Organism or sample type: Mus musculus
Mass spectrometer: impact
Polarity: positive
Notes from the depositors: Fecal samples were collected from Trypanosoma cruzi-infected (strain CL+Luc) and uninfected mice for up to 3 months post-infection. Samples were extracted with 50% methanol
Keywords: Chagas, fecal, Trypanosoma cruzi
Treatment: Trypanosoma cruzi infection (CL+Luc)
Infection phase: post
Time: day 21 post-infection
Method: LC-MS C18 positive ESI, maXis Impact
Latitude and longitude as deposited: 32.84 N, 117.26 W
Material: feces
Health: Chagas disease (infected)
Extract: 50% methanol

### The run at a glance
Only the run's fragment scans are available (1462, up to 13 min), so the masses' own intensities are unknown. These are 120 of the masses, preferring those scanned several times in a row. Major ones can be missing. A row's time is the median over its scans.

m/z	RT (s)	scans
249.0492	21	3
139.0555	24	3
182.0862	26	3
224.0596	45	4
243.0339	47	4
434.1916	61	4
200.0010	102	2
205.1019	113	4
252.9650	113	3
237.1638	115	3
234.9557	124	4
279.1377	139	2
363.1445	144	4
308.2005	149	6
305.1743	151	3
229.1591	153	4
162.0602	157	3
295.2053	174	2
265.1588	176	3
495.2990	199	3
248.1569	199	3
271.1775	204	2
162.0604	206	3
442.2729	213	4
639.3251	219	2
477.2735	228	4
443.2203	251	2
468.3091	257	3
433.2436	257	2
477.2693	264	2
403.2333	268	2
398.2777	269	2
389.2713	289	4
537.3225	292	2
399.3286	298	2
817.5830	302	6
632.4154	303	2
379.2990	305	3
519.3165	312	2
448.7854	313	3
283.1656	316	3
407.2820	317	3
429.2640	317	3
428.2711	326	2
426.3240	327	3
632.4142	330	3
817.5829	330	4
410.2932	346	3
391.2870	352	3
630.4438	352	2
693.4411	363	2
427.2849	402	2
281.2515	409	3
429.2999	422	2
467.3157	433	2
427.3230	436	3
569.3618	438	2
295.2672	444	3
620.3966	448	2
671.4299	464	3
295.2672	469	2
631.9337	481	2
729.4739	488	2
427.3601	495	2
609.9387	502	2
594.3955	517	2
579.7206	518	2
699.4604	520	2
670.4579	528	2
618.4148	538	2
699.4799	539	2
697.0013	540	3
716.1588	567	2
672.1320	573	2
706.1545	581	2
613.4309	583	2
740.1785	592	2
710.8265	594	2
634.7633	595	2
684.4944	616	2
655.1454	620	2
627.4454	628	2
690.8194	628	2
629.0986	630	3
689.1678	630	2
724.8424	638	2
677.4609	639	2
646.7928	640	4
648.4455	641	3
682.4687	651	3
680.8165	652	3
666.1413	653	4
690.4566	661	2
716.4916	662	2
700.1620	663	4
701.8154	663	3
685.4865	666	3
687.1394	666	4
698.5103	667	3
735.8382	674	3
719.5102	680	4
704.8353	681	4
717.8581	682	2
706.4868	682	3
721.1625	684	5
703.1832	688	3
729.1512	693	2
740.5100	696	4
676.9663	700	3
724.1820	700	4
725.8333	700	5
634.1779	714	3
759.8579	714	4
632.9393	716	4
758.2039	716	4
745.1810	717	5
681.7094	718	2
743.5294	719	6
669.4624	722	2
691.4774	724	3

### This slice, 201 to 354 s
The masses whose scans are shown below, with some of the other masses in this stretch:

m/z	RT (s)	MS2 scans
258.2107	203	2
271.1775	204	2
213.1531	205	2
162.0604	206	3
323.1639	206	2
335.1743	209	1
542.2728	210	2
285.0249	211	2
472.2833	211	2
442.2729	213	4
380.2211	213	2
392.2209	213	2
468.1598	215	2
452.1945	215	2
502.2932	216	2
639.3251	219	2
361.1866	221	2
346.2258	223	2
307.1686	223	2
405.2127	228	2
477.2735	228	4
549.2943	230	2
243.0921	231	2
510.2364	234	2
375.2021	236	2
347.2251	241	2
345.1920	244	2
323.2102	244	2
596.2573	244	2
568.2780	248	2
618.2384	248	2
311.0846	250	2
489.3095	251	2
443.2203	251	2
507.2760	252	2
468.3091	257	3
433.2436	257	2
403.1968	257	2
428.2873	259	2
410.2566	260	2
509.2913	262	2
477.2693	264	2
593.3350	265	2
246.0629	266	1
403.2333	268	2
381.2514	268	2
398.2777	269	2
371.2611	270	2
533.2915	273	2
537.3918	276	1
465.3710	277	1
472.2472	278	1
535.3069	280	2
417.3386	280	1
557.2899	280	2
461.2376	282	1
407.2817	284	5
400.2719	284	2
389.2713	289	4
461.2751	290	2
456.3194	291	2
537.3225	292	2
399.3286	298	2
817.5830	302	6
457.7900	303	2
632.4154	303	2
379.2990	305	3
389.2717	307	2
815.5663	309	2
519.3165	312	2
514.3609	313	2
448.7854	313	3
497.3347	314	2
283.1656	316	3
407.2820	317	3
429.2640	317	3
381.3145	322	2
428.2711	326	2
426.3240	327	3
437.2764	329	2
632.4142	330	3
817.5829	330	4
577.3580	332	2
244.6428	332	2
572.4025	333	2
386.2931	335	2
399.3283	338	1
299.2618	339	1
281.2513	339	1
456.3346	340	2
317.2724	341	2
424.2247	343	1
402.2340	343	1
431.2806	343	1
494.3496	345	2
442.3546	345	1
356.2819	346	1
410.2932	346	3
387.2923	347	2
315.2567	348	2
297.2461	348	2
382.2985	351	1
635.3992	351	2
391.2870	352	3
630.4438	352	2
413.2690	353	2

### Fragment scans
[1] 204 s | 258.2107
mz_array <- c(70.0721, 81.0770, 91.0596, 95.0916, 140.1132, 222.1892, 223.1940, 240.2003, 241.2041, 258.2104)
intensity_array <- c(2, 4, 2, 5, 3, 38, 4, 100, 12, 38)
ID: Best ion formula, uncertain: C14H28NO3+. This scan alone may not settle the call.

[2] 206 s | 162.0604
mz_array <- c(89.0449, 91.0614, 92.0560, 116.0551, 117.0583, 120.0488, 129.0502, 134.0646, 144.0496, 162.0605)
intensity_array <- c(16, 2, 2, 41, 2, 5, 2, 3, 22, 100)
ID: Best ion formula, uncertain: C6H12NO2S+. This scan alone may not settle the call.

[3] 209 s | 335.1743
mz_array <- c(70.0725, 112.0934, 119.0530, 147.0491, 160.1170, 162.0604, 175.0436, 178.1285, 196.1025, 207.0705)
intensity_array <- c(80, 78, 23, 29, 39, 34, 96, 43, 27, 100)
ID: Best ion formula, uncertain: C16H23N4O4+. This scan alone may not settle the call. Some main peaks are unassigned, so the spectrum may be mixed.

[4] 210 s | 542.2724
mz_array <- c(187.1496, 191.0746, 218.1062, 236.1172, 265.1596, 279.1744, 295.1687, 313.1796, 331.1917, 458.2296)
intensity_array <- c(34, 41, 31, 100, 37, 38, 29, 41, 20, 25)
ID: C25H40N3O10+; most likely C25H39N3O10 as [M+H]+. No structure assigned.
Chance of each structure for C25H39N3O10 [M+H]+:
  CC(C)CC(NC(=O)C(NCC(=O)C(O)C(O)C(O)CO)C(C)O)C(=O)NC(Cc1ccccc1)C(=O)O (in silico) 11%
  CCC(C)C(NC(=O)C(NCC(=O)C(O)C(O)C(O)CO)C(C)O)C(=O)NC(Cc1ccccc1)C(=O)O (in silico) 7%
  not listed 82%
Peak assignments:
  458.2296 = C24H32N3O6+
  331.1917 = C20H27O4+
  265.1596 = C19H21O+
  187.1496 = C14H19+

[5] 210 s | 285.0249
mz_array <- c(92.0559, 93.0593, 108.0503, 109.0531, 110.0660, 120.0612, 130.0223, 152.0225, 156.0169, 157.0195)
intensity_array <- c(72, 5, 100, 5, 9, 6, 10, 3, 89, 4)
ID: Best ion formula, uncertain: C10H10ClN4O2S+. This scan alone may not settle the call. Some main peaks are unassigned, so the spectrum may be mixed.

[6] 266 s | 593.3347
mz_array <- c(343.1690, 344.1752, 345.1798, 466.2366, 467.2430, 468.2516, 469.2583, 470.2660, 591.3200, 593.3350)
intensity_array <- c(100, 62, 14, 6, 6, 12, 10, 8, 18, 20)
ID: C33H45N4O6+; most likely C33H44N4O6 as [M+H]+. No structure assigned. Class: Tetrapyrroles and derivatives.
Chance of each structure for C33H44N4O6 [M+H]+:
  CCC1=C(C)C(=O)NC1CC1=NC(=Cc2[nH]c(CC3NC(=O)C(CC)C3C)c(C)c2CCC(=O)O)C(CCC(=O)O)=C1C (in silico) 12%
  CCC=C(C)C(Cc1[nH]c(C=C2N=C(CC3NC(=O)C(C)=C3CC)C(C)=C2CCC(=O)O)c(CCC(=O)O)c1C)NC=O 4%
  not listed 84%
Peak assignments:
  593.3350 = C33H45N4O6+ (precursor)
  470.2660 = C26H36N3O5+
  469.2583 = C28H37O6+
  468.2516 = C26H34N3O5+
  467.2430 = C28H35O6+

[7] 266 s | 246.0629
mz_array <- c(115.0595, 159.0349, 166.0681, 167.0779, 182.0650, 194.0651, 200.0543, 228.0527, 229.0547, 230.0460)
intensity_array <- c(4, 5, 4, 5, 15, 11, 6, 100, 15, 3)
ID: Neutral losses: H2O to 228.0527. Ranked ion formulas (unconfirmed): C10H16NO2S2+, score 0.22. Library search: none.

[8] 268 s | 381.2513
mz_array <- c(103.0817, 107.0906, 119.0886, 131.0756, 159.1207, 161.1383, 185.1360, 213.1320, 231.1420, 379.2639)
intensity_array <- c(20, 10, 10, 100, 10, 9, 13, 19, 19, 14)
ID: Best ion formula, uncertain: C18H37O8+. Another ion of the same compound would help confirm this. Some main peaks are unassigned, so the spectrum may be mixed.

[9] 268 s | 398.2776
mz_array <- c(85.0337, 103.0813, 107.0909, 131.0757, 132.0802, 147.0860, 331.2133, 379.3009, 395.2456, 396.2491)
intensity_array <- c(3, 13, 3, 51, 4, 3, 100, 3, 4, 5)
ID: C18H40NO8+; most likely C18H36O8 as [M+NH4]+. No structure assigned. Another ion of the same compound would help confirm this.
Peak assignments:
  331.2133 = C17H31O6+

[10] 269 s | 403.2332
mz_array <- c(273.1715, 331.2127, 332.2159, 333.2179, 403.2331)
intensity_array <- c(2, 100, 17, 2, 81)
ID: Comes out with scan 9, and the two masses fit one molecule, C18H36O8, as [M+NH4]+ there and [M+Na]+ here. The ion is then C18H36NaO8+.

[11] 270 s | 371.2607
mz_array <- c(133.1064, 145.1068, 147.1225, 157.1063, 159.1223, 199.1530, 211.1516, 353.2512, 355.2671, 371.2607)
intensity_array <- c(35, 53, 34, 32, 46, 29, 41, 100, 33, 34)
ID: The ion is C24H35O3+. This scan alone may not settle the call. Some main peaks are unassigned, so the spectrum may be mixed.

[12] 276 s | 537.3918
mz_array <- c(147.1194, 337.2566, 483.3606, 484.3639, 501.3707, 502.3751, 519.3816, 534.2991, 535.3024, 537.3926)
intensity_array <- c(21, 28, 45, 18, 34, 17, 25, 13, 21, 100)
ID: The ion is C30H53N2O6+. This scan alone may not settle the call.

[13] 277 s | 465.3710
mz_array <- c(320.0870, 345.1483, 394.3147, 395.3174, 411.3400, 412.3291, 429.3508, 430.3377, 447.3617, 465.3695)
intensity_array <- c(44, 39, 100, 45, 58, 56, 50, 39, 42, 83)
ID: Best ion formula, uncertain: C27H49N2O4+.
Chance of each structure:
  1,3-diaminopropane-CA, CC(CCC(=O)NCCCN)C1CCC2C3C(O)CC4CC(O)CCC4(C)C3CC(O)C12C as [M+H]+ 21%
  CC(CCC(=O)NC1CC1)C1CCC2C3C(O)CC4CC(O)CCC4(C)C3CC(O)C12C as [M+NH4]+ 14%
  CC(=O)CNC(=O)CCC(C)C1CCC2C3C(O)CC4CC(O)CCC4(C)C3CCC12C as [M+NH4]+ 7%
  CNCCNC(=O)CCC(C)C1CCC2C3C(O)CC4CC(O)CCC4(C)C3CC(O)C12C as [M+H]+ 6%
  CC(CCC(=O)NCCCN)C1CCC2C3C(O)C(O)C4CC(O)CCC4(C)C3CCC12C as [M+H]+ (in silico) 3%
  not listed 49%
Peak assignments:
  465.3695 = C27H49N2O4+ (precursor)
  447.3617 = C27H47N2O3+ (H2O lost)
  430.3377 = C27H44NO3+ (H2O + NH3 lost)
  429.3508 = C27H45N2O2+ (2 H2O lost)
  411.3400 = C27H43N2O+ (3 H2O lost)
  394.3147 = C27H40NO+

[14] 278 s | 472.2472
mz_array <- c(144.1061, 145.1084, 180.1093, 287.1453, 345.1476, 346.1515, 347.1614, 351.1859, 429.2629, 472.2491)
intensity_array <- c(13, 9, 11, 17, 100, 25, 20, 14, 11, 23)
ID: C25H34N3O6+; most likely C25H33N3O6 as [M+H]+. No structure assigned. Class: Tetrapyrroles and derivatives. This scan alone may not settle the call.
Peak assignments:
  472.2491 = C25H34N3O6+ (precursor)
  347.1614 = C18H23N2O5+

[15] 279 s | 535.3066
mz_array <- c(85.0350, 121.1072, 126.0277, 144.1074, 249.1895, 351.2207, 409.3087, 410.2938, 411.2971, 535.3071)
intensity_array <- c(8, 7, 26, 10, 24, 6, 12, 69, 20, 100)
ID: Best ion formula, uncertain: C25H47N2O8S+.
Chance of each structure for C25H46N2O8S [M+H]+:
  C[N+](C)(C)CC(CC(=O)[O-])OC(=O)CCCCCCCC=CCCCCCC(=O)NCCS(=O)(=O)O (in silico) 22%
  not listed 78%
Peak assignments:
  535.3071 = C25H47N2O8S+ (precursor)
  249.1895 = C13H29O2S+

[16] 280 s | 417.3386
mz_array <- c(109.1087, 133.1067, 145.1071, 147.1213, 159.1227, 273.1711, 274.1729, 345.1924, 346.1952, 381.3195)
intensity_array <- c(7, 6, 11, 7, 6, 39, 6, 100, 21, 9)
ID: The ion is C27H45O3+. This scan alone may not settle the call. Some main peaks are unassigned, so the spectrum may be mixed.

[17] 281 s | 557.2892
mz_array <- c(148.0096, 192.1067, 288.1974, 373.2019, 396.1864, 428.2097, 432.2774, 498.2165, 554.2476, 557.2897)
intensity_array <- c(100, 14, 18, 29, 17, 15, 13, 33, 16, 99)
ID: Best ion formula, uncertain: C25H46N2NaO8S+. Another ion of the same compound would help confirm this.
Peak assignments:
  557.2897 = C25H46N2NaO8S+ (precursor)
  498.2165 = C22H37NNaO8S+ (C3H9N lost)
  396.1864 = C18H31NNaO5S+
  192.1067 = C8H18NO2S+

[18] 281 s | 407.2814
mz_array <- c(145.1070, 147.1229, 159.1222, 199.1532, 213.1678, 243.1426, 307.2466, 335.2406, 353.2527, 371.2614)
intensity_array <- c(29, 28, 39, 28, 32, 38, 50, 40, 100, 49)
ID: The ion is C24H39O5+. This scan alone may not settle the call. Some main peaks are unassigned, so the spectrum may be mixed.

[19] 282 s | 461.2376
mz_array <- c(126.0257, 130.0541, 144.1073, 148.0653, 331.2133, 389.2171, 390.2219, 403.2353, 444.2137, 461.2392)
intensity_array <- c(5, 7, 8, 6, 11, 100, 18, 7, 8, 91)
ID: Best ion formula, uncertain: C20H38NaO10+.
Chance of each structure for C20H38O10 [M+Na]+:
  C=CCOCCOCCOCCOCCOCCOCCOCCOCCC(=O)O 47%
  not listed 53%

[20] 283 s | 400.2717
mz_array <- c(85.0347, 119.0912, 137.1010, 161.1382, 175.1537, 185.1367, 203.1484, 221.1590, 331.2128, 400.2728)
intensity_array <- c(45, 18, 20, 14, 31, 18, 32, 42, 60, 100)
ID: The ion is C21H38NO6+. Some main peaks are unassigned, so the spectrum may be mixed.

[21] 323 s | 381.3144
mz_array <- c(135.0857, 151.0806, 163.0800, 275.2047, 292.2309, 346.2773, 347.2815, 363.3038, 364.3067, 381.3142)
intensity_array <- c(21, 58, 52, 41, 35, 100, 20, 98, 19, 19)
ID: Best ion formula, uncertain: C22H41N2O3+. This scan alone may not settle the call.

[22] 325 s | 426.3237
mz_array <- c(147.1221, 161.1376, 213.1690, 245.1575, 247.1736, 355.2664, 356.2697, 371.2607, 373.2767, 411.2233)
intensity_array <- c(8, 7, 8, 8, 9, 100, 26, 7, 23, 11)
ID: Likely cholic acid, CC(CCC(=O)O)C1CCC2C3C(O)CC4CC(O)CCC4(C)C3CC(O)C12C or a close isomer (C24H40O5, [M+NH4]+). Class: Steroids and steroid derivatives. This scan alone may not settle the call.
Chance of each structure for C24H40O5 [M+NH4]+:
  cholic acid, CC(CCC(=O)O)C1CCC2C3C(O)CC4CC(O)CCC4(C)C3CC(O)C12C 9%
  1,3,12-Trihydroxycholan-24-oic acid, CC(CCC(=O)O)C1CCC2C3CCC4CC(O)CC(O)C4(C)C3CC(O)C12C 5%
  CC(CCC(=O)O)C1CC(O)C2C3CCC4CC(O)CCC4(C)C3C(O)CC12C 3%
  not listed 83%
Peak assignments:
  373.2767 = C24H37O3+ (2 H2O + NH3 lost)
  355.2664 = C24H35O2+

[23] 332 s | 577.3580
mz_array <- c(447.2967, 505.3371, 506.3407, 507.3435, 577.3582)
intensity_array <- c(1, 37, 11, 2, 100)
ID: C27H54NaO11+; most likely C27H54O11 as [M+Na]+. No structure assigned. Class: Organooxygen compounds. Another ion of the same compound would help confirm this.

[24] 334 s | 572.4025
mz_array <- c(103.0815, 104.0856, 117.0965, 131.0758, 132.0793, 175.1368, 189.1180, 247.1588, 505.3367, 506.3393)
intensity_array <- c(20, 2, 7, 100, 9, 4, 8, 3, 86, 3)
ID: Appears at about the same time as scan 23, and the two masses fit one molecule, C27H54O11, as [M+Na]+ there and [M+NH4]+ here. The ion is then C27H58NO11+.

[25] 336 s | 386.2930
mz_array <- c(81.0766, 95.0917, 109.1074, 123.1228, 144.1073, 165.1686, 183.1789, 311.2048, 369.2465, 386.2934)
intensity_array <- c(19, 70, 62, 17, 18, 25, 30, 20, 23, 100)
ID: The ion is C21H40NO5+. This scan alone may not settle the call. Some main peaks are unassigned, so the spectrum may be mixed.

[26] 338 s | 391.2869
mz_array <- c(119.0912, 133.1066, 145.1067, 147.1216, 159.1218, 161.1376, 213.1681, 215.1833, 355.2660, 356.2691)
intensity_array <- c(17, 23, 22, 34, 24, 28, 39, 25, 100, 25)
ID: The ion is C24H39O4+. This scan alone may not settle the call. Some main peaks are unassigned, so the spectrum may be mixed.

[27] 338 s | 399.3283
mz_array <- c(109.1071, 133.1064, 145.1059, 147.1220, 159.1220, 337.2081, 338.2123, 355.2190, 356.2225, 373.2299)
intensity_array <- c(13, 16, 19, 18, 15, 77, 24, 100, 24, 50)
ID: Best ion formula, uncertain: C27H43O2+. Some main peaks are unassigned, so the spectrum may be mixed.

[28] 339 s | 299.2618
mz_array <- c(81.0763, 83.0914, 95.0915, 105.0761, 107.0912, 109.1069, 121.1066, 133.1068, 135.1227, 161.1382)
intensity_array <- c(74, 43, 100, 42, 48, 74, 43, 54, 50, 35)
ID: Best ion formula, uncertain: C18H35O3+. Another ion of the same compound would help confirm this. Some main peaks are unassigned, so the spectrum may be mixed.

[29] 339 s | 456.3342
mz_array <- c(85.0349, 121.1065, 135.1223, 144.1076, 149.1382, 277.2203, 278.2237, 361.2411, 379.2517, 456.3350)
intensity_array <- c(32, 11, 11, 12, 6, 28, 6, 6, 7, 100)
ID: Best ion formula, uncertain: C25H46NO6+.

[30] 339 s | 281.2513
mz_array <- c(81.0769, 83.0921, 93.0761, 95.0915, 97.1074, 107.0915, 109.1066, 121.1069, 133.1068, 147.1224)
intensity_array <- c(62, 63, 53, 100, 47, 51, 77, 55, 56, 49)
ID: The ion is C18H33O2+. Some main peaks are unassigned, so the spectrum may be mixed.

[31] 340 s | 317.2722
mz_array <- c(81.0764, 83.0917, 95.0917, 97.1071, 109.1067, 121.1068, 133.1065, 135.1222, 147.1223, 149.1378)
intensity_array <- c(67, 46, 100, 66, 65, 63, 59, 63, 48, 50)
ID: The ion is C18H37O4+. This scan alone may not settle the call. Some main peaks are unassigned, so the spectrum may be mixed.

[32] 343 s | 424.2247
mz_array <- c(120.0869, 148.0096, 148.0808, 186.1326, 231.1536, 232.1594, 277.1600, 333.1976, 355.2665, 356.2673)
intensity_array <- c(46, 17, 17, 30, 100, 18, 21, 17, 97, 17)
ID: Best ion formula, uncertain: C24H30N3O4+. This scan alone may not settle the call. Some main peaks are unassigned, so the spectrum may be mixed.

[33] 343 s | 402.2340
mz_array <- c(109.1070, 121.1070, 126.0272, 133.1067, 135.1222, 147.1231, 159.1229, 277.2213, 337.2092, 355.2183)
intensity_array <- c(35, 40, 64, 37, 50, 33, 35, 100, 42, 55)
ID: Best ion formula, uncertain: C20H36NO5S+.

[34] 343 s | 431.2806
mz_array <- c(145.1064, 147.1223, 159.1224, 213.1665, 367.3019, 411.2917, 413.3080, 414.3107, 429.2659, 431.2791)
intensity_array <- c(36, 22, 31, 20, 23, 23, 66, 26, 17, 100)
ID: The ion is C24H40NaO5+. This scan alone may not settle the call. Some main peaks are unassigned, so the spectrum may be mixed.

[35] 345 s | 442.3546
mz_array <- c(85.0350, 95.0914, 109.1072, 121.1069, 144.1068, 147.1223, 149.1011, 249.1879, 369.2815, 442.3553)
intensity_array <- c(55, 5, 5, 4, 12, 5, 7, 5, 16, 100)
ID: Best ion formula, uncertain: C25H48NO5+. This scan alone may not settle the call.

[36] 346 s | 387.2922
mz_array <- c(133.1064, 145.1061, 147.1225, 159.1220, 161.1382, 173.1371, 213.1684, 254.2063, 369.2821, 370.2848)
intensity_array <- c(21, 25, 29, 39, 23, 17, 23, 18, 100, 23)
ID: The ion is C25H39O3+. This scan alone may not settle the call. Some main peaks are unassigned, so the spectrum may be mixed.

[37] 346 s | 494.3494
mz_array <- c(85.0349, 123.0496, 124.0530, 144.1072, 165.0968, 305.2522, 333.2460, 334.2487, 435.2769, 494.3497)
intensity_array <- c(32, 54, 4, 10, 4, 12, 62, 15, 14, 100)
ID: Best ion formula, uncertain: C28H48NO6+. This scan alone may not settle the call.

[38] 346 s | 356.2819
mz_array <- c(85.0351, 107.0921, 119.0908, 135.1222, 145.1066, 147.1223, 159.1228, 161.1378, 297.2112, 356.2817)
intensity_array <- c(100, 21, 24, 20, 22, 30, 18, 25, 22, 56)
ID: Best ion formula, uncertain: C20H38NO4+. Some main peaks are unassigned, so the spectrum may be mixed.

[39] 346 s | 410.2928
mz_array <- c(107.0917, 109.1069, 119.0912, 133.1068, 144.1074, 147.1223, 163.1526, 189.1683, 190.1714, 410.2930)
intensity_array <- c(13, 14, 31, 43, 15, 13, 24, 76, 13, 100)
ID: Best ion formula, uncertain: C23H40NO5+. This scan alone may not settle the call.

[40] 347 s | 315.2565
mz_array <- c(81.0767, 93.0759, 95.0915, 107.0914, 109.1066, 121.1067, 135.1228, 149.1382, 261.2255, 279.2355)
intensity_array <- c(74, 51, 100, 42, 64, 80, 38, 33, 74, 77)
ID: The ion is C18H35O4+. Another ion of the same compound would help confirm this. Some main peaks are unassigned, so the spectrum may be mixed.

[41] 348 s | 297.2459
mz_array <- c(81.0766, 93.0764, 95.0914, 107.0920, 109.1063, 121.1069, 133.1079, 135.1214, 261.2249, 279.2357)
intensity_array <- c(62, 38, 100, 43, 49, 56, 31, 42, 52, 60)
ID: Best ion formula, uncertain: C18H33O3+. Some main peaks are unassigned, so the spectrum may be mixed.

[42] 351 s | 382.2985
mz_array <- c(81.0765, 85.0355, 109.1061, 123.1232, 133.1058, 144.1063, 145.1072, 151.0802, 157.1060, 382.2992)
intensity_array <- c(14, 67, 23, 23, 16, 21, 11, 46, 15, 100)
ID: Best ion formula, uncertain: C22H40NO4+. This scan alone may not settle the call. Some main peaks are unassigned, so the spectrum may be mixed.

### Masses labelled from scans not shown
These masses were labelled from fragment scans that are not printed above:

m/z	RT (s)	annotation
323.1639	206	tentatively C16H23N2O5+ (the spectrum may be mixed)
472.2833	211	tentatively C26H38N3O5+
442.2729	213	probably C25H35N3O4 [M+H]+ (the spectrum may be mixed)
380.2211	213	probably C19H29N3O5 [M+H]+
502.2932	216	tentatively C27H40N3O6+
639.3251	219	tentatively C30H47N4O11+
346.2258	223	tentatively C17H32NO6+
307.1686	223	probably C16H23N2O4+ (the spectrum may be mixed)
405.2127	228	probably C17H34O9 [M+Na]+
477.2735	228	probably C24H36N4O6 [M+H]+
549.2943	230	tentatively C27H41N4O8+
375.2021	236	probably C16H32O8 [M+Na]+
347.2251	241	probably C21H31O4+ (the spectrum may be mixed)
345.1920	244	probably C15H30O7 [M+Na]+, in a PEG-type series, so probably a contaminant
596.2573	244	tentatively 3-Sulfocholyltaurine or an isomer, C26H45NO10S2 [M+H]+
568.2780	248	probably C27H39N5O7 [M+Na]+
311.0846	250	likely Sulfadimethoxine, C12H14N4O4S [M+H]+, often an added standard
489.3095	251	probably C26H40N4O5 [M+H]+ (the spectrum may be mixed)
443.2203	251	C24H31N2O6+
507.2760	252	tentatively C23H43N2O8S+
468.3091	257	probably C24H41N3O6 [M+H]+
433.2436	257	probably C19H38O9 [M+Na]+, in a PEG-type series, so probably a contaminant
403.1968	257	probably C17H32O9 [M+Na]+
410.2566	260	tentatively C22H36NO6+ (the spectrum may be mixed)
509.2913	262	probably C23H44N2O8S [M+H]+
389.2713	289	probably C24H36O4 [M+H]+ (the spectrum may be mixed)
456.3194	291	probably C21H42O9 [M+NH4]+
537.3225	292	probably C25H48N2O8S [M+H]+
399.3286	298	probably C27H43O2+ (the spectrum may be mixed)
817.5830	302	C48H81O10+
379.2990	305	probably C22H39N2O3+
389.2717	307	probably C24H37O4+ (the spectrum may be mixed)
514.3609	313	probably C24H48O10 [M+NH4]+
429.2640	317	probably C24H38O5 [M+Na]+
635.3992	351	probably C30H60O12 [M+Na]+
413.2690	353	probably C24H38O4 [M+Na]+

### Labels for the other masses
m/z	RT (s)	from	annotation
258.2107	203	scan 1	tentatively C14H28NO3+
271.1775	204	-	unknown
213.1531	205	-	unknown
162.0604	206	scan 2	tentatively C6H12NO2S+
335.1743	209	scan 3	tentatively C16H23N4O4+ (the spectrum may be mixed)
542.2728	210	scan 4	probably C25H39N3O10 [M+H]+
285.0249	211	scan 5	tentatively C10H10ClN4O2S+ (the spectrum may be mixed)
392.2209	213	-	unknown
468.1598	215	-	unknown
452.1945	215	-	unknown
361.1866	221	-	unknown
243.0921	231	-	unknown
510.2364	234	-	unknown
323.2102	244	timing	probably [M+H]+ of the molecule that gives 345.1920 (C15H30O7), in a PEG-type series, so probably a contaminant
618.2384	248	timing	probably [M+Na]+ of the molecule that gives 596.2573 (tentatively 3-Sulfocholyltaurine or an isomer)
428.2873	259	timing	probably [M+NH4]+ of the molecule that gives 433.2436 (C19H38O9), in a PEG-type series, so probably a contaminant
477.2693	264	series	probably a PEG-type polymer or detergent, one of a series with steps of C2H4O
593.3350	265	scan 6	probably C33H44N4O6 [M+H]+
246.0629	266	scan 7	unknown
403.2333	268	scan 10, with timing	probably [M+Na]+ of the molecule that gives 398.2777 (C18H36O8)
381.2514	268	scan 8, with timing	probably [M+H]+ of the molecule that gives 398.2777 (C18H36O8)
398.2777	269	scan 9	probably C18H36O8 [M+NH4]+
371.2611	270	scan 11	probably C24H35O3+ (the spectrum may be mixed)
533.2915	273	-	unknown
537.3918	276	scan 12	probably C30H53N2O6+
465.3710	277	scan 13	tentatively C27H49N2O4+
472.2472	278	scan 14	probably C25H33N3O6 [M+H]+
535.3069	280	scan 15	tentatively C25H47N2O8S+
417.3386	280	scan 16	probably C27H45O3+ (the spectrum may be mixed)
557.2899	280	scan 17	tentatively C25H46N2NaO8S+
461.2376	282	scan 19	tentatively C20H38NaO10+
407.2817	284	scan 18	probably C24H39O5+ (the spectrum may be mixed)
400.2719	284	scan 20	probably C21H38NO6+ (the spectrum may be mixed)
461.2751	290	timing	probably [M+Na]+ of the molecule that gives 456.3194 (C21H42O9)
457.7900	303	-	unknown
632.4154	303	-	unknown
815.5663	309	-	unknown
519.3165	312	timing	probably [M+Na]+ of the molecule that gives 514.3609 (C24H48O10)
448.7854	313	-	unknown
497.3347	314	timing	probably [M+H]+ of the molecule that gives 514.3609 (C24H48O10)
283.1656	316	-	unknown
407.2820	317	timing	probably [M+H]+ of the molecule that gives 429.2640 (C24H38O5)
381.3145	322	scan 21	tentatively C22H41N2O3+
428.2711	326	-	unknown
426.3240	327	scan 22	likely cholic acid or an isomer, C24H40O5 [M+NH4]+
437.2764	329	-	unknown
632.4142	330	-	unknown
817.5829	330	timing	probably [2M+H]+ of the molecule that gives 426.3240 (likely cholic acid or an isomer)
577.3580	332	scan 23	probably C27H54O11 [M+Na]+
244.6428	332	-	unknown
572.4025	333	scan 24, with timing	probably [M+NH4]+ of the molecule that gives 577.3580 (C27H54O11)
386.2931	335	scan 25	probably C21H40NO5+ (the spectrum may be mixed)
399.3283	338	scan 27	tentatively C27H43O2+ (the spectrum may be mixed)
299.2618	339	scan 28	tentatively C18H35O3+ (the spectrum may be mixed)
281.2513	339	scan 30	probably C18H33O2+ (the spectrum may be mixed)
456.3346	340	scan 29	tentatively C25H46NO6+
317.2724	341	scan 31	probably C18H37O4+ (the spectrum may be mixed)
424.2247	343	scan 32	tentatively C24H30N3O4+ (the spectrum may be mixed)
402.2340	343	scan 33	tentatively C20H36NO5S+
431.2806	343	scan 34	probably C24H40NaO5+ (the spectrum may be mixed)
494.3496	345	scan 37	tentatively C28H48NO6+
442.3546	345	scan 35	tentatively C25H48NO5+
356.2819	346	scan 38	tentatively C20H38NO4+ (the spectrum may be mixed)
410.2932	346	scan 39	tentatively C23H40NO5+
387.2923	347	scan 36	probably C25H39O3+ (the spectrum may be mixed)
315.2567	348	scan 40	probably C18H35O4+ (the spectrum may be mixed)
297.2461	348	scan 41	tentatively C18H33O3+ (the spectrum may be mixed)
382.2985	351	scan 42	tentatively C22H40NO4+ (the spectrum may be mixed)
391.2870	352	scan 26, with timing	probably [M+H]+ of the molecule that gives 413.2690 (C24H38O4)
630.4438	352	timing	probably [M+NH4]+ of the molecule that gives 635.3992 (C30H60O12)

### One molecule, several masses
- At 244 s, 2 masses probably come from one molecule, C15H30O7, in a PEG-type series, so probably a contaminant: 345.1920 [M+Na]+ and 323.2102 [M+H]+.
- At 244 s, 2 masses probably come from one molecule, tentatively 3-Sulfocholyltaurine or an isomer (C26H45NO10S2): 596.2573 [M+H]+ and 618.2384 [M+Na]+.
- At 257 s, 2 masses probably come from one molecule, C19H38O9, in a PEG-type series, so probably a contaminant: 433.2436 [M+Na]+ and 428.2873 [M+NH4]+.
- At 269 s, 3 masses probably come from one molecule, C18H36O8: 398.2777 [M+NH4]+, 381.2514 [M+H]+ and 403.2333 [M+Na]+.
- At 291 s, 2 masses probably come from one molecule, C21H42O9: 456.3194 [M+NH4]+ and 461.2751 [M+Na]+.
- At 313 s, 3 masses probably come from one molecule, C24H48O10: 514.3609 [M+NH4]+, 497.3347 [M+H]+ and 519.3165 [M+Na]+.
- At 317 s, 2 masses probably come from one molecule, C24H38O5: 429.2640 [M+Na]+ and 407.2820 [M+H]+.
- At 327 s, 2 masses probably come from one molecule, likely cholic acid or an isomer (C24H40O5): 426.3240 [M+NH4]+ and 817.5829 [2M+H]+.
- At 332 s, 2 masses probably come from one molecule, C27H54O11: 577.3580 [M+Na]+ and 572.4025 [M+NH4]+.
- At 351 s, 2 masses probably come from one molecule, C30H60O12: 635.3992 [M+Na]+ and 630.4438 [M+NH4]+.
- At 353 s, 2 masses probably come from one molecule, C24H38O4: 413.2690 [M+Na]+ and 391.2870 [M+H]+.